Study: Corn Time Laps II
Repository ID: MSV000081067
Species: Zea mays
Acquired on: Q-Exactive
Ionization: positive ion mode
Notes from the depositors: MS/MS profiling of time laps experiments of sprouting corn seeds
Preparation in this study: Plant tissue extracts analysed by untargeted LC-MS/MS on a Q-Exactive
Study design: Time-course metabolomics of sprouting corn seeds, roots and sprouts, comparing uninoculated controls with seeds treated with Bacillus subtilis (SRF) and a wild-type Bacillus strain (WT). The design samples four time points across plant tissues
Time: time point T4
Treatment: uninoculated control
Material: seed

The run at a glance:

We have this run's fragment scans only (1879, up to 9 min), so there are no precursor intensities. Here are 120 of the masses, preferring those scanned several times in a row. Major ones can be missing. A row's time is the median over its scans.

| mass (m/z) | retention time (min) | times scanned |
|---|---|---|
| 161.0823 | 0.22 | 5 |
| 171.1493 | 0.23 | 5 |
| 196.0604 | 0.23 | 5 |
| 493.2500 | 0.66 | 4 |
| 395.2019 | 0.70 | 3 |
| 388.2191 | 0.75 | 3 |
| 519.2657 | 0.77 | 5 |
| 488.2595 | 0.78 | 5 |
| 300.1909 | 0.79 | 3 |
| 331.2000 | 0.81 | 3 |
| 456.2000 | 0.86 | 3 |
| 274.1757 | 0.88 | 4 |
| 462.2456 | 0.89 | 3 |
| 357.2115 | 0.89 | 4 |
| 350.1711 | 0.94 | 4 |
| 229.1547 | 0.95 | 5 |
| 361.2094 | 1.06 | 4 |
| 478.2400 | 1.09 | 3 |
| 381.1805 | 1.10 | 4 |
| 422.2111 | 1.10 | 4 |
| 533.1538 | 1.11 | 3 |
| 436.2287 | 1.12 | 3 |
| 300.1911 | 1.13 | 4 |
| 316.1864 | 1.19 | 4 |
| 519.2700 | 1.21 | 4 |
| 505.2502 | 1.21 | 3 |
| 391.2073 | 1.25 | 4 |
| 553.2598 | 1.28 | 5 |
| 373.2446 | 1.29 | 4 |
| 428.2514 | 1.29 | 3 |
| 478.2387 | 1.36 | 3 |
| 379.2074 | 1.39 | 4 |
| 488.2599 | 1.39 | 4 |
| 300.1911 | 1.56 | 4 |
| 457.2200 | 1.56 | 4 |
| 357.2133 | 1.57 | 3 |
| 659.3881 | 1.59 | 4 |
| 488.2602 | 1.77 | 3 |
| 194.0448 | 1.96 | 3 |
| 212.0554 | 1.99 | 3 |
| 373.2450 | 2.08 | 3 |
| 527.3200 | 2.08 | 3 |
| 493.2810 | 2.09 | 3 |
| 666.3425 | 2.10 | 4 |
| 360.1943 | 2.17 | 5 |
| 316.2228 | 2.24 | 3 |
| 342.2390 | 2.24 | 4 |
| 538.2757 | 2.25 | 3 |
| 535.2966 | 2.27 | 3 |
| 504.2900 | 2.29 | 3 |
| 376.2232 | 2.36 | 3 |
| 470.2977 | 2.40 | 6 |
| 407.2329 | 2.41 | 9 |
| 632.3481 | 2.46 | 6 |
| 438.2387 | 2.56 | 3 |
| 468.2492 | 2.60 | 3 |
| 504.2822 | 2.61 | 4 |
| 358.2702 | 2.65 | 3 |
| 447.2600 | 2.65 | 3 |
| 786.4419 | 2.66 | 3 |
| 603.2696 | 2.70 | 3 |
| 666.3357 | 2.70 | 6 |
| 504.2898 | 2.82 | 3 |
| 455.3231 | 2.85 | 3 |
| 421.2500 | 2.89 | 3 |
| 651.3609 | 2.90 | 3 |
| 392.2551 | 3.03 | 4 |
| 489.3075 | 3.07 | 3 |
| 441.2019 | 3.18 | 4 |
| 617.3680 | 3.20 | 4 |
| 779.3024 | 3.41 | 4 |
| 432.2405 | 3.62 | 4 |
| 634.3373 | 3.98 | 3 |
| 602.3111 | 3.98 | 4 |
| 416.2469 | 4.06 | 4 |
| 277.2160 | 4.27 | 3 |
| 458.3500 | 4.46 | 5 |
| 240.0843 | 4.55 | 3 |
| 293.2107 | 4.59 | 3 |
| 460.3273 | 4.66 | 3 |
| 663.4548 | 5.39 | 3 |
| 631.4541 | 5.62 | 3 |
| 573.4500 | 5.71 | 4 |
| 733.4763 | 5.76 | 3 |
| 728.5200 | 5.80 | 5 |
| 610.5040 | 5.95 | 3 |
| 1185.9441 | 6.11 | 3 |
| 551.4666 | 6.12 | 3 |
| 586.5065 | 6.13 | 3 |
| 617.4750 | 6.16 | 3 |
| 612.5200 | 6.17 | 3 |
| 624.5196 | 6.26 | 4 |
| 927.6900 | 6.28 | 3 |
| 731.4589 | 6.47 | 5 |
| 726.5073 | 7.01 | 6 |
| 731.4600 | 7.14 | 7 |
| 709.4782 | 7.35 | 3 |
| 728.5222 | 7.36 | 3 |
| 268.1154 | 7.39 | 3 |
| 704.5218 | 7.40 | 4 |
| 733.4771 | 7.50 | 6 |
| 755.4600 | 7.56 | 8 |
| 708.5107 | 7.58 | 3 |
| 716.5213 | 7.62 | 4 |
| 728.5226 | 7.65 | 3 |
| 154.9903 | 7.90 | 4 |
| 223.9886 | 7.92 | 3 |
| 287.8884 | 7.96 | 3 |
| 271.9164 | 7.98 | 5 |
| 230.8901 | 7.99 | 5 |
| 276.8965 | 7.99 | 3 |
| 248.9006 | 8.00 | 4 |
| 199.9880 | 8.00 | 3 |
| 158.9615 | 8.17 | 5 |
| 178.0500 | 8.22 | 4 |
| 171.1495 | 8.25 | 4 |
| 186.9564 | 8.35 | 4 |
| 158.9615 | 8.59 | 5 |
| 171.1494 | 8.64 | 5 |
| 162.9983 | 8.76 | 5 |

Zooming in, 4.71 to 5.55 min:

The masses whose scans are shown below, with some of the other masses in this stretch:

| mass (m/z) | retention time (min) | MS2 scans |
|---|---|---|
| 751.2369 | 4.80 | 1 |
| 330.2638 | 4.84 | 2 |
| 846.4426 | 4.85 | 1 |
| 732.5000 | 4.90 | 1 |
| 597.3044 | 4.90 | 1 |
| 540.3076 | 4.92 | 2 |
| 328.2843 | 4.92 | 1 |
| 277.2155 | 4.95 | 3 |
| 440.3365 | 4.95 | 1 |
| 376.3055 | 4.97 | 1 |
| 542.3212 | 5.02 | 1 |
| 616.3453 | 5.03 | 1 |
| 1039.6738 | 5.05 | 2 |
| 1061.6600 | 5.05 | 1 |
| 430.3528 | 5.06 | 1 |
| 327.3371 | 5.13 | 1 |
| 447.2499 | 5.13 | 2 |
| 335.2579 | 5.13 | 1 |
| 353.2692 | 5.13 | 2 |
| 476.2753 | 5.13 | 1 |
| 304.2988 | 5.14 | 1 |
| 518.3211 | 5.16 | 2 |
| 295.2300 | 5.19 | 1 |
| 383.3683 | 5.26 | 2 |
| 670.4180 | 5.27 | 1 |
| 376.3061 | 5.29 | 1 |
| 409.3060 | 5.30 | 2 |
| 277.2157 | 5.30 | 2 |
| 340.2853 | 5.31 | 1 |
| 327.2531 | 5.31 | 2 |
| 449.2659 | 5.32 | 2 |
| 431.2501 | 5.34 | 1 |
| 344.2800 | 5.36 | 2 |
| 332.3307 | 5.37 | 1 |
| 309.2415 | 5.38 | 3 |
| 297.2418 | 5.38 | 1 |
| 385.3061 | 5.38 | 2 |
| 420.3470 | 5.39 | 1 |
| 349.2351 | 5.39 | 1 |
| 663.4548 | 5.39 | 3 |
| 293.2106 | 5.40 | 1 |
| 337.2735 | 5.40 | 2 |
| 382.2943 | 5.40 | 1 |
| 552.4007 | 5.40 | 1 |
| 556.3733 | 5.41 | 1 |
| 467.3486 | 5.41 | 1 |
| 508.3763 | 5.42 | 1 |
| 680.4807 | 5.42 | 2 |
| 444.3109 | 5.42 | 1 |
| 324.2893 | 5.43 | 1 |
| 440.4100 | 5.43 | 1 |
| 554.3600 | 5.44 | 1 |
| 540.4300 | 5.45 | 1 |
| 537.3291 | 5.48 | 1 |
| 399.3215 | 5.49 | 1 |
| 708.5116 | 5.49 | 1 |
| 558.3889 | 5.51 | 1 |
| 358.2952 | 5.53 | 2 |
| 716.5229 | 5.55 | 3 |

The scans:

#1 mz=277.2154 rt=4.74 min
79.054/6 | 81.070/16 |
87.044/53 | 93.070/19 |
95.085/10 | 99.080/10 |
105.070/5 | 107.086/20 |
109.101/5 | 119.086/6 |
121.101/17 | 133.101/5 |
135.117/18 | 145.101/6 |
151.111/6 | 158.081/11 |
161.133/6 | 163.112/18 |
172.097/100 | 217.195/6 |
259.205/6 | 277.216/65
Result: Ion formula C18H29O2+; adduct and structure open. Confidence 1.00.

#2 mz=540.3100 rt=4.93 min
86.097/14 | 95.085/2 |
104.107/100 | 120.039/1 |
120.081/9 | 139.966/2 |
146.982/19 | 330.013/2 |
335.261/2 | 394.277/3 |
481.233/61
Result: By mass alone: 120.081 C8H10N+, 104.107 C5H14NO+, 86.097 C5H12N+. Commonly read as 104.107 (choline), though other structures fit.

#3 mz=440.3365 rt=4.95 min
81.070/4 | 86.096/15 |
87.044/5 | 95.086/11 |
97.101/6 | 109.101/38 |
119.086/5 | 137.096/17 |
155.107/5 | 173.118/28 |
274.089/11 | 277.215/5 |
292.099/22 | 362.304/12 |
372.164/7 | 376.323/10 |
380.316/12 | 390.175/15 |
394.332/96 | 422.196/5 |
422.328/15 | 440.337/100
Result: Peaks explained: 422.328 C25H44NO4+, 394.332 C24H44NO3+, 173.118 C9H17O3+, 137.096 C9H13O+, 109.101 C8H13+, 86.096 C5H12N+. Ion formula C25H46NO5+; adduct and structure open. Confidence 1.00.

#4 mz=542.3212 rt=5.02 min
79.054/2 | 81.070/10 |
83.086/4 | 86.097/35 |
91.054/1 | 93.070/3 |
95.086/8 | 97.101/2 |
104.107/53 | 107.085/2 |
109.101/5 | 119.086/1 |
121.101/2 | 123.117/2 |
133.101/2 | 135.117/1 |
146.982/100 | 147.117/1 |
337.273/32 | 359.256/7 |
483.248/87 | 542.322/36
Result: Peaks explained: 483.248 C23H41NaO7P+, 146.982 C2H5NaO4P+, 104.107 C5H14NO+, 86.097 C5H12N+. Ion formula C26H50NNaO7P+; adduct and structure open. Confidence 0.98.

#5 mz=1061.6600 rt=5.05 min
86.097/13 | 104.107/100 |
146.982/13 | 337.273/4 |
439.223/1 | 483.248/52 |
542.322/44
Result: Likely the lipid LPC 18:2 (C26H50NO7P, [2M+Na]+). This ion alone may not settle the call. Confidence 0.78.

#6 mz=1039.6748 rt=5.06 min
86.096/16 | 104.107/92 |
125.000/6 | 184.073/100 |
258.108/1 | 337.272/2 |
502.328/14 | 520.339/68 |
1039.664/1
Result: Comes out with scan 5, and the two masses fit one molecule, C26H50NO7P, as [2M+Na]+ there and [2M+H]+ here. That would make the ion C52H101N2O14P2+.

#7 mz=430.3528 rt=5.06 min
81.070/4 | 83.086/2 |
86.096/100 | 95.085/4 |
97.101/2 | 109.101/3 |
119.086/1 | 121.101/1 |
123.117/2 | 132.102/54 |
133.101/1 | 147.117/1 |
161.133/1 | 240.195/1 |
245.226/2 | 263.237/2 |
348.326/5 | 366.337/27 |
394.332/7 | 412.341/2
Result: Fragment formulas: 366.337 C23H44NO2+, 132.102 C6H14NO2+, 109.101 C8H13+, 95.085 C7H11+, 86.096 C5H12N+, 81.070 C6H9+. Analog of 3-hydroxyhexadecanoyl leucine (CCCCCCCCCCCCCC(O)CC(=O)NC(CC(C)C)C(=O)O); mass difference +44.0262, +C2H4O. 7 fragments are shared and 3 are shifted. That gives C24H47NO5 ([M+H]+). The link is tentative.

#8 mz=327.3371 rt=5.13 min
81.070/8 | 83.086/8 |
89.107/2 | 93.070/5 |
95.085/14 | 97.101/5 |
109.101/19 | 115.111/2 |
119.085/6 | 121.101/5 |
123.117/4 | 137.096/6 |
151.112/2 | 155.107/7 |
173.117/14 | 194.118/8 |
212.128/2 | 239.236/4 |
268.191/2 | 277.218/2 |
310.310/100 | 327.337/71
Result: Fragments: 310.310 C20H40NO+, 109.101 C8H13+, 95.085 C7H11+, 83.086 C6H11+. C20H43N2O+; most likely C20H42N2O as [M+H]+. No structure assigned. Confidence 0.96.

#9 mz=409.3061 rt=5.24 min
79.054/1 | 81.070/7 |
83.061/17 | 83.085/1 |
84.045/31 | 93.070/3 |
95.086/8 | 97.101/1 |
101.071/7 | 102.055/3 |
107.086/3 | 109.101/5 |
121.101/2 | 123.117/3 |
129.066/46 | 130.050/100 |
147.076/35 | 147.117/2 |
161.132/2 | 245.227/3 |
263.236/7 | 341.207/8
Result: A weak lead: FA 18:2 amide of glutamine, C23H40N2O4, [M+H]+. Confidence 0.54.

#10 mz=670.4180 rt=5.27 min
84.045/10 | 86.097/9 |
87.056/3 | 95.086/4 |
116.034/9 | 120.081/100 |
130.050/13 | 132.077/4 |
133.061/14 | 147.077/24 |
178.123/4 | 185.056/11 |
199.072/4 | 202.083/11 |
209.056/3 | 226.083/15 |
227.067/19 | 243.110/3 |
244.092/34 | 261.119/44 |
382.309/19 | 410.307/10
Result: C36H56N5O7+; most likely C36H55N5O7 as [M+H]+. No structure assigned. Confidence 0.99.
Structure candidates for C36H55N5O7 [M+H]+, most likely first: CCCCCC=CCC=CCCCCCCCC(=O)NC(Cc1ccccc1)C(=O)NC(CC(N)=O)C(=O)NC(CCC(N)=O)C(=O)O (in silico) 12%; CCCCCC=CCC=CCCCCCCCC(=O)NC(Cc1ccccc1)C(=O)NC(CCC(N)=O)C(=O)NC(CC(N)=O)C(=O)O (in silico) 3%; none of these 85%

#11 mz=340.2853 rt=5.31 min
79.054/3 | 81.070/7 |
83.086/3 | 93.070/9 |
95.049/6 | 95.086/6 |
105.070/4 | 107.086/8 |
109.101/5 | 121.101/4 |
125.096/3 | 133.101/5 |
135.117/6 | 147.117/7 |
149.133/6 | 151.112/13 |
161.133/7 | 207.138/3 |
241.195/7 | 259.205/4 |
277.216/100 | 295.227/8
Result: C20H38NO3+; most likely C20H34O3 as [M+NH4]+. No structure assigned. Confidence 0.94.

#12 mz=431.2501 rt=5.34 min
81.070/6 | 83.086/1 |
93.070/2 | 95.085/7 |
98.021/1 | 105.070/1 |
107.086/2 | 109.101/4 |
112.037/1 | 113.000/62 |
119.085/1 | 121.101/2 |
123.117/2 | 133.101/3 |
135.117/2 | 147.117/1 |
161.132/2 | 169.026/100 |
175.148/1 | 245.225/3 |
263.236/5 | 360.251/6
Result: By mass alone: 95.085 C7H11+, 81.070 C6H9+.

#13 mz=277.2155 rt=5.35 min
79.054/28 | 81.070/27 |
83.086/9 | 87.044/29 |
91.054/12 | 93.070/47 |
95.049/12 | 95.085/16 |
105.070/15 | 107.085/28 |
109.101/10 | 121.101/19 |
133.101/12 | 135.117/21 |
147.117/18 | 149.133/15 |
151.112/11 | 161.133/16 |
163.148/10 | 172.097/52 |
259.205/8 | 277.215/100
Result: Neutral losses: H2O to 259.205. Assigned product ions: 135.117 C10H15+, 107.085 C8H11+, 93.070 C7H9+, 87.044 C4H7O2+, 81.070 C6H9+, 79.054 C6H7+. Ion formula C18H29O2+; adduct and structure open. Confidence 1.00.

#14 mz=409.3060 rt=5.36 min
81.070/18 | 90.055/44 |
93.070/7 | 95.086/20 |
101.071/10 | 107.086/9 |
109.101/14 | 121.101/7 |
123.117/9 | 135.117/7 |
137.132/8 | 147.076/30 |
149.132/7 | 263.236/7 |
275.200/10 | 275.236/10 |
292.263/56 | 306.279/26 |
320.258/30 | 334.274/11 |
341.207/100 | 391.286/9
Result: Neutral losses: C2H5NO2 to 334.274. Fragment formulas: 320.258 C20H34NO2+, 292.263 C19H34NO+, 147.076 C5H11N2O3+, 90.055 C3H8NO2+. C23H41N2O4+; most likely C23H40N2O4 as [M+H]+. No structure assigned. Confidence 0.93.

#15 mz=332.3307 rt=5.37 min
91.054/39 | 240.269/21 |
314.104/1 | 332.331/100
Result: Peaks explained: 240.269 C16H34N+, 91.054 C7H7+. [M]+ of C23H42N; a weak lead is Benzyl-dimethyl-tetradecylammonium, CCCCCCCCCCCCCC[N+](C)(C)Cc1ccccc1 or something close to it. Confidence 0.60.

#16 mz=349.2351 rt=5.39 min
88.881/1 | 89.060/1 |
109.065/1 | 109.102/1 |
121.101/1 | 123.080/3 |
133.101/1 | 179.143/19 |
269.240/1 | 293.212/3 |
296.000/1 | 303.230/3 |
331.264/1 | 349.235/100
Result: Neutral losses: CH2O2 to 303.230. Best ion formula, uncertain: C19H34NaO4+. A better scan would help confirm this. Confidence 0.69.

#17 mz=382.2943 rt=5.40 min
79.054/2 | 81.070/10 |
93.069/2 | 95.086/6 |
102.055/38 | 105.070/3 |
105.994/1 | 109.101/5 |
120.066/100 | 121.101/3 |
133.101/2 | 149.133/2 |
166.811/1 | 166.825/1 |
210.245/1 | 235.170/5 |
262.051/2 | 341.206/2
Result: Assigned ions: 121.101 C9H13+, 120.066 C4H10NO3+, 109.101 C8H13+, 102.055 C4H8NO2+, 95.086 C7H11+, 81.070 C6H9+. Level 3: C22H39NO4 | [M+H]+ | FA 18:2 amide of threonine or isomer.

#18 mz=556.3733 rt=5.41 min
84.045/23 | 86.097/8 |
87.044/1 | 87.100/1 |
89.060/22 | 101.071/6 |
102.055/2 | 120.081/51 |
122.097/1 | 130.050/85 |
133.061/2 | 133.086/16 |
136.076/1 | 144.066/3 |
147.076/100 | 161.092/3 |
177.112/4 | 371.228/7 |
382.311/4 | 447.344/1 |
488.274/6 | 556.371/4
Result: Best ion formula, uncertain: C32H50N3O5+. Confidence 0.67.
Structure candidates for C32H49N3O5 [M+H]+, most likely first: CCCCCC=CCC=CCCCCCCCC(=O)NC(Cc1ccccc1)C(=O)NC(CCC(N)=O)C(=O)O (in silico) 9%; CCCCCC=CCC=CCCCCCCCC(=O)NC(CCC(N)=O)C(=O)NC(Cc1ccccc1)C(=O)O (in silico) 5%; none of these 86%

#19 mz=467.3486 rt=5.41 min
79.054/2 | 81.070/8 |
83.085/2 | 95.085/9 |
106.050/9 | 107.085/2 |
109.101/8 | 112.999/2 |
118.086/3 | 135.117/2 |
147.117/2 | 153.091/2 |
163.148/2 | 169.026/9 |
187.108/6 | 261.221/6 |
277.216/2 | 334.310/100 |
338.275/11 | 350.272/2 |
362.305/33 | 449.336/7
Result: C26H47N2O5+; most likely C26H46N2O5 as [M+H]+. No structure assigned. Confidence 0.83. Likely class: Carboxylic acids and derivatives.
Structure candidates for C26H46N2O5 [M+H]+, most likely first: CCCCCC=CCC=CCCCCCCCC(=O)NC(C(=O)NC(CO)C(=O)O)C(C)C (in silico) 13%; CCCCCC=CCC=CCCCCCCCC(=O)NC(CO)C(=O)NC(C(=O)O)C(C)C (in silico) 6%; none of these 81%

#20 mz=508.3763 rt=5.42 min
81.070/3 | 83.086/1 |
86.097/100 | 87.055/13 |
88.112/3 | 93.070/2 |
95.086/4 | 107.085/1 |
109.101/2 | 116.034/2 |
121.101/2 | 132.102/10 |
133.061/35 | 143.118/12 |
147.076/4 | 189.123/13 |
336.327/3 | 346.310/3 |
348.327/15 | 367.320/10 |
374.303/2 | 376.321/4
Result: C28H50N3O5+; most likely C28H49N3O5 as [M+H]+. No structure assigned. Confidence 0.72. Likely class: Carboxylic acids and derivatives.

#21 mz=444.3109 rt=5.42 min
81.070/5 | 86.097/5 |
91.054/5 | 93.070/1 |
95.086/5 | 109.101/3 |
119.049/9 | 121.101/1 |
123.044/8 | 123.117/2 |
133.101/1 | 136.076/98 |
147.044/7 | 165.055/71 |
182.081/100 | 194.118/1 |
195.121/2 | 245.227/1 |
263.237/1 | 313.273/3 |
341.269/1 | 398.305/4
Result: Assigned product ions: 182.081 C9H12NO3+, 165.055 C9H9O3+, 136.076 C8H10NO+, 119.049 C8H7O+. A weak lead: FA 18:2 amide of tyrosine, C27H41NO4, [M+H]+. Confidence 0.60.

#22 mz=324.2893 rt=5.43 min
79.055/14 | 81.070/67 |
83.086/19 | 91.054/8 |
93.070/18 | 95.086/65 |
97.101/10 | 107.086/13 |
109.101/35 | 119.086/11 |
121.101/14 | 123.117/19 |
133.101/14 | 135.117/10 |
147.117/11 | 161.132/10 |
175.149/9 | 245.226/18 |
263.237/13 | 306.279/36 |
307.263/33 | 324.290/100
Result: Neutral losses: NH3 to 307.263, H2O to 306.279. C20H38NO2+; most likely C20H37NO2 as [M+H]+. No structure assigned. Confidence 0.97.

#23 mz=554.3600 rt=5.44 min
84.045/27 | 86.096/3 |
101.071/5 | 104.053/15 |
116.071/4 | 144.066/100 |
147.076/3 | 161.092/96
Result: C30H49N3NaO5+; most likely C30H49N3O5 as [M+Na]+. No structure assigned. This ion alone may not settle the call. Confidence 0.73.

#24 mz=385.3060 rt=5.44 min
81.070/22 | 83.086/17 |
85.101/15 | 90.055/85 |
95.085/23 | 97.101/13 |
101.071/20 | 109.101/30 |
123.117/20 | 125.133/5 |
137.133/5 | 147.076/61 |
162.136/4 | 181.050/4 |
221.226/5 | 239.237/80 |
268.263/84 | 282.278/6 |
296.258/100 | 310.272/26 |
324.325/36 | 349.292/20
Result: Fragment formulas: 296.258 C18H34NO2+, 268.263 C17H34NO+, 90.055 C3H8NO2+. C21H41N2O4+; most likely C21H40N2O4 as [M+H]+. No structure assigned. Confidence 0.98. Likely class: Carboxylic acids and derivatives.
Structure candidates for C21H40N2O4 [M+H]+, most likely first: 2-[[2-(hexadecanoylamino)acetyl]amino]propanoic acid, CCCCCCCCCCCCCCCC(=O)NCC(=O)NC(C)C(=O)O (in silico) 11%; CCCCCCCCCCCCCCCC(=O)NC(C)C(=O)NCC(=O)O (in silico) 4%; none of these 85%

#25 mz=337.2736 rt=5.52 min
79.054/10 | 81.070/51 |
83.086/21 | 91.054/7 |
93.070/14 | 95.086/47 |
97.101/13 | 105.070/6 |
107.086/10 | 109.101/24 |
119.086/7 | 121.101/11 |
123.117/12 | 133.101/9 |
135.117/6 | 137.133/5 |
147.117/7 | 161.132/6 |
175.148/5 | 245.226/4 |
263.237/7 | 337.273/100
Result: Assigned product ions: 109.101 C8H13+, 95.086 C7H11+, 83.086 C6H11+, 81.070 C6H9+. A weak lead: MG 18:2, C21H38O4, [M+H-H2O]+. Confidence 0.58.

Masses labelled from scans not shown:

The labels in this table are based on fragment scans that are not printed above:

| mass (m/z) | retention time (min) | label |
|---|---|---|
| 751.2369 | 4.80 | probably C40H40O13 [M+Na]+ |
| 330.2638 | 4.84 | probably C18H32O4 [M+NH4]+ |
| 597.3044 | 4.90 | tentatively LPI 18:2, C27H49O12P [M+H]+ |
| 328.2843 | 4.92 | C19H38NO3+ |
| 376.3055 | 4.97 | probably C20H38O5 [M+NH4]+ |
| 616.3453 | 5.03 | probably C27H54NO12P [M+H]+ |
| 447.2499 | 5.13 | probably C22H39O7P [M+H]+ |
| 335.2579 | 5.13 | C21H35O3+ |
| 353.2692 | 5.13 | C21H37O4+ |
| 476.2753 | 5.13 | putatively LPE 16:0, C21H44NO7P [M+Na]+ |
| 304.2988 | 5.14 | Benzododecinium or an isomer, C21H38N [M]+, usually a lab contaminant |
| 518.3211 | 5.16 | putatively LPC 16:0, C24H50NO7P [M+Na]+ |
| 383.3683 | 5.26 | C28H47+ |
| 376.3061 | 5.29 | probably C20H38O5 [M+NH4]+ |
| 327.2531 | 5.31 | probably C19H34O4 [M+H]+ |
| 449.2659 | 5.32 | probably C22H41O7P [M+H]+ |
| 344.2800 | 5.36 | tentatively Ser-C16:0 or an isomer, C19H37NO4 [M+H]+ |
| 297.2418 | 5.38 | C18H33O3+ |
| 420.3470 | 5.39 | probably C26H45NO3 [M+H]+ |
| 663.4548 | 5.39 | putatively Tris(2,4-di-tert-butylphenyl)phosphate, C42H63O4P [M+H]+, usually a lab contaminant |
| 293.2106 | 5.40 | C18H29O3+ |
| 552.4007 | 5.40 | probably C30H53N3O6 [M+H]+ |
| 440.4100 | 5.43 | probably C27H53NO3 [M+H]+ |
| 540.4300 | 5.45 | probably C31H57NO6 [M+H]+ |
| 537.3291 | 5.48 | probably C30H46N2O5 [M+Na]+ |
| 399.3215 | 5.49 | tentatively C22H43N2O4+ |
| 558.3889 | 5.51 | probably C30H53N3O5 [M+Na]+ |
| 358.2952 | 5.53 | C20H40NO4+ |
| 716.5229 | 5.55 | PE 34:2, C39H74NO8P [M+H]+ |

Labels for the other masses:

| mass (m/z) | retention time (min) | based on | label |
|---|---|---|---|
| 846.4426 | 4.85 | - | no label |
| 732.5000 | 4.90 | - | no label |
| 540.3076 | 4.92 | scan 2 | no label |
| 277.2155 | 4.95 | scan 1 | C18H29O2+ |
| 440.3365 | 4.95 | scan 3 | C25H46NO5+ |
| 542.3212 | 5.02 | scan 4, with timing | probably [M+Na]+ of the molecule that gives 1061.6600 (likely LPC 18:2) |
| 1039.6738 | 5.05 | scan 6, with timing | probably [2M+H]+ of the molecule that gives 1061.6600 (likely LPC 18:2) |
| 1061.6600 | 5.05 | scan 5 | likely LPC 18:2, C26H50NO7P [2M+Na]+ |
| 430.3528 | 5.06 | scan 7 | probably C24H47NO5 [M+H]+ |
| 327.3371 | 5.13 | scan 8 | probably C20H42N2O [M+H]+ |
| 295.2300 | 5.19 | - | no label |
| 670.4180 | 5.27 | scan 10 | probably C36H55N5O7 [M+H]+ |
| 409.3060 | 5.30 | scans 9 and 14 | tentatively FA 18:2 amide of glutamine, C23H40N2O4 [M+H]+ |
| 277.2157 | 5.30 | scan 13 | C18H29O2+ |
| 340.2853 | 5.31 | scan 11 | probably C20H34O3 [M+NH4]+ |
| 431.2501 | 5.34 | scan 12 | no label |
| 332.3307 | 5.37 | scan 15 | tentatively Benzyl-dimethyl-tetradecylammonium or an isomer, C23H42N [M]+, usually a lab contaminant |
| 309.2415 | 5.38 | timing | probably [M+H-H2O]+ of the molecule that gives 327.2531 (C19H34O4) |
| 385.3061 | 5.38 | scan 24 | probably C21H40N2O4 [M+H]+ |
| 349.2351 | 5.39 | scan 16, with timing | probably [M+Na]+ of the molecule that gives 327.2531 (C19H34O4) |
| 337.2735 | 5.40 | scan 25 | tentatively MG 18:2, C21H38O4 [M+H-H2O]+ |
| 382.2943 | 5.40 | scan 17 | tentatively FA 18:2 amide of threonine or an isomer, C22H39NO4 [M+H]+ |
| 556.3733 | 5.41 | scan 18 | tentatively C32H50N3O5+ |
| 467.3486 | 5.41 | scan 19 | probably C26H46N2O5 [M+H]+ |
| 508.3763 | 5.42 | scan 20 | probably C28H49N3O5 [M+H]+ |
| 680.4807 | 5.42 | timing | probably [M+NH4]+ of the molecule that gives 663.4548 (putatively Tris(2,4-di-tert-butylphenyl)phosphate), usually a lab contaminant |
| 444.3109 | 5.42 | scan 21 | tentatively FA 18:2 amide of tyrosine, C27H41NO4 [M+H]+ |
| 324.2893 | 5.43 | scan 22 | probably C20H37NO2 [M+H]+ |
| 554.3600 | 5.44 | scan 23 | probably C30H49N3O5 [M+Na]+ |
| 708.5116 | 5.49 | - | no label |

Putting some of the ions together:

- At 5.05 min, 3 masses probably come from one molecule, likely LPC 18:2 (C26H50NO7P): 1061.6600 [2M+Na]+, 542.3212 [M+Na]+ and 1039.6738 [2M+H]+.
- At 5.31 min, 3 masses probably come from one molecule, C19H34O4: 327.2531 [M+H]+, 349.2351 [M+Na]+ and 309.2415 [M+H-H2O]+.
- At 5.39 min, 2 masses probably come from one molecule, putatively Tris(2,4-di-tert-butylphenyl)phosphate (C42H63O4P), usually a lab contaminant: 663.4548 [M+H]+ and 680.4807 [M+NH4]+.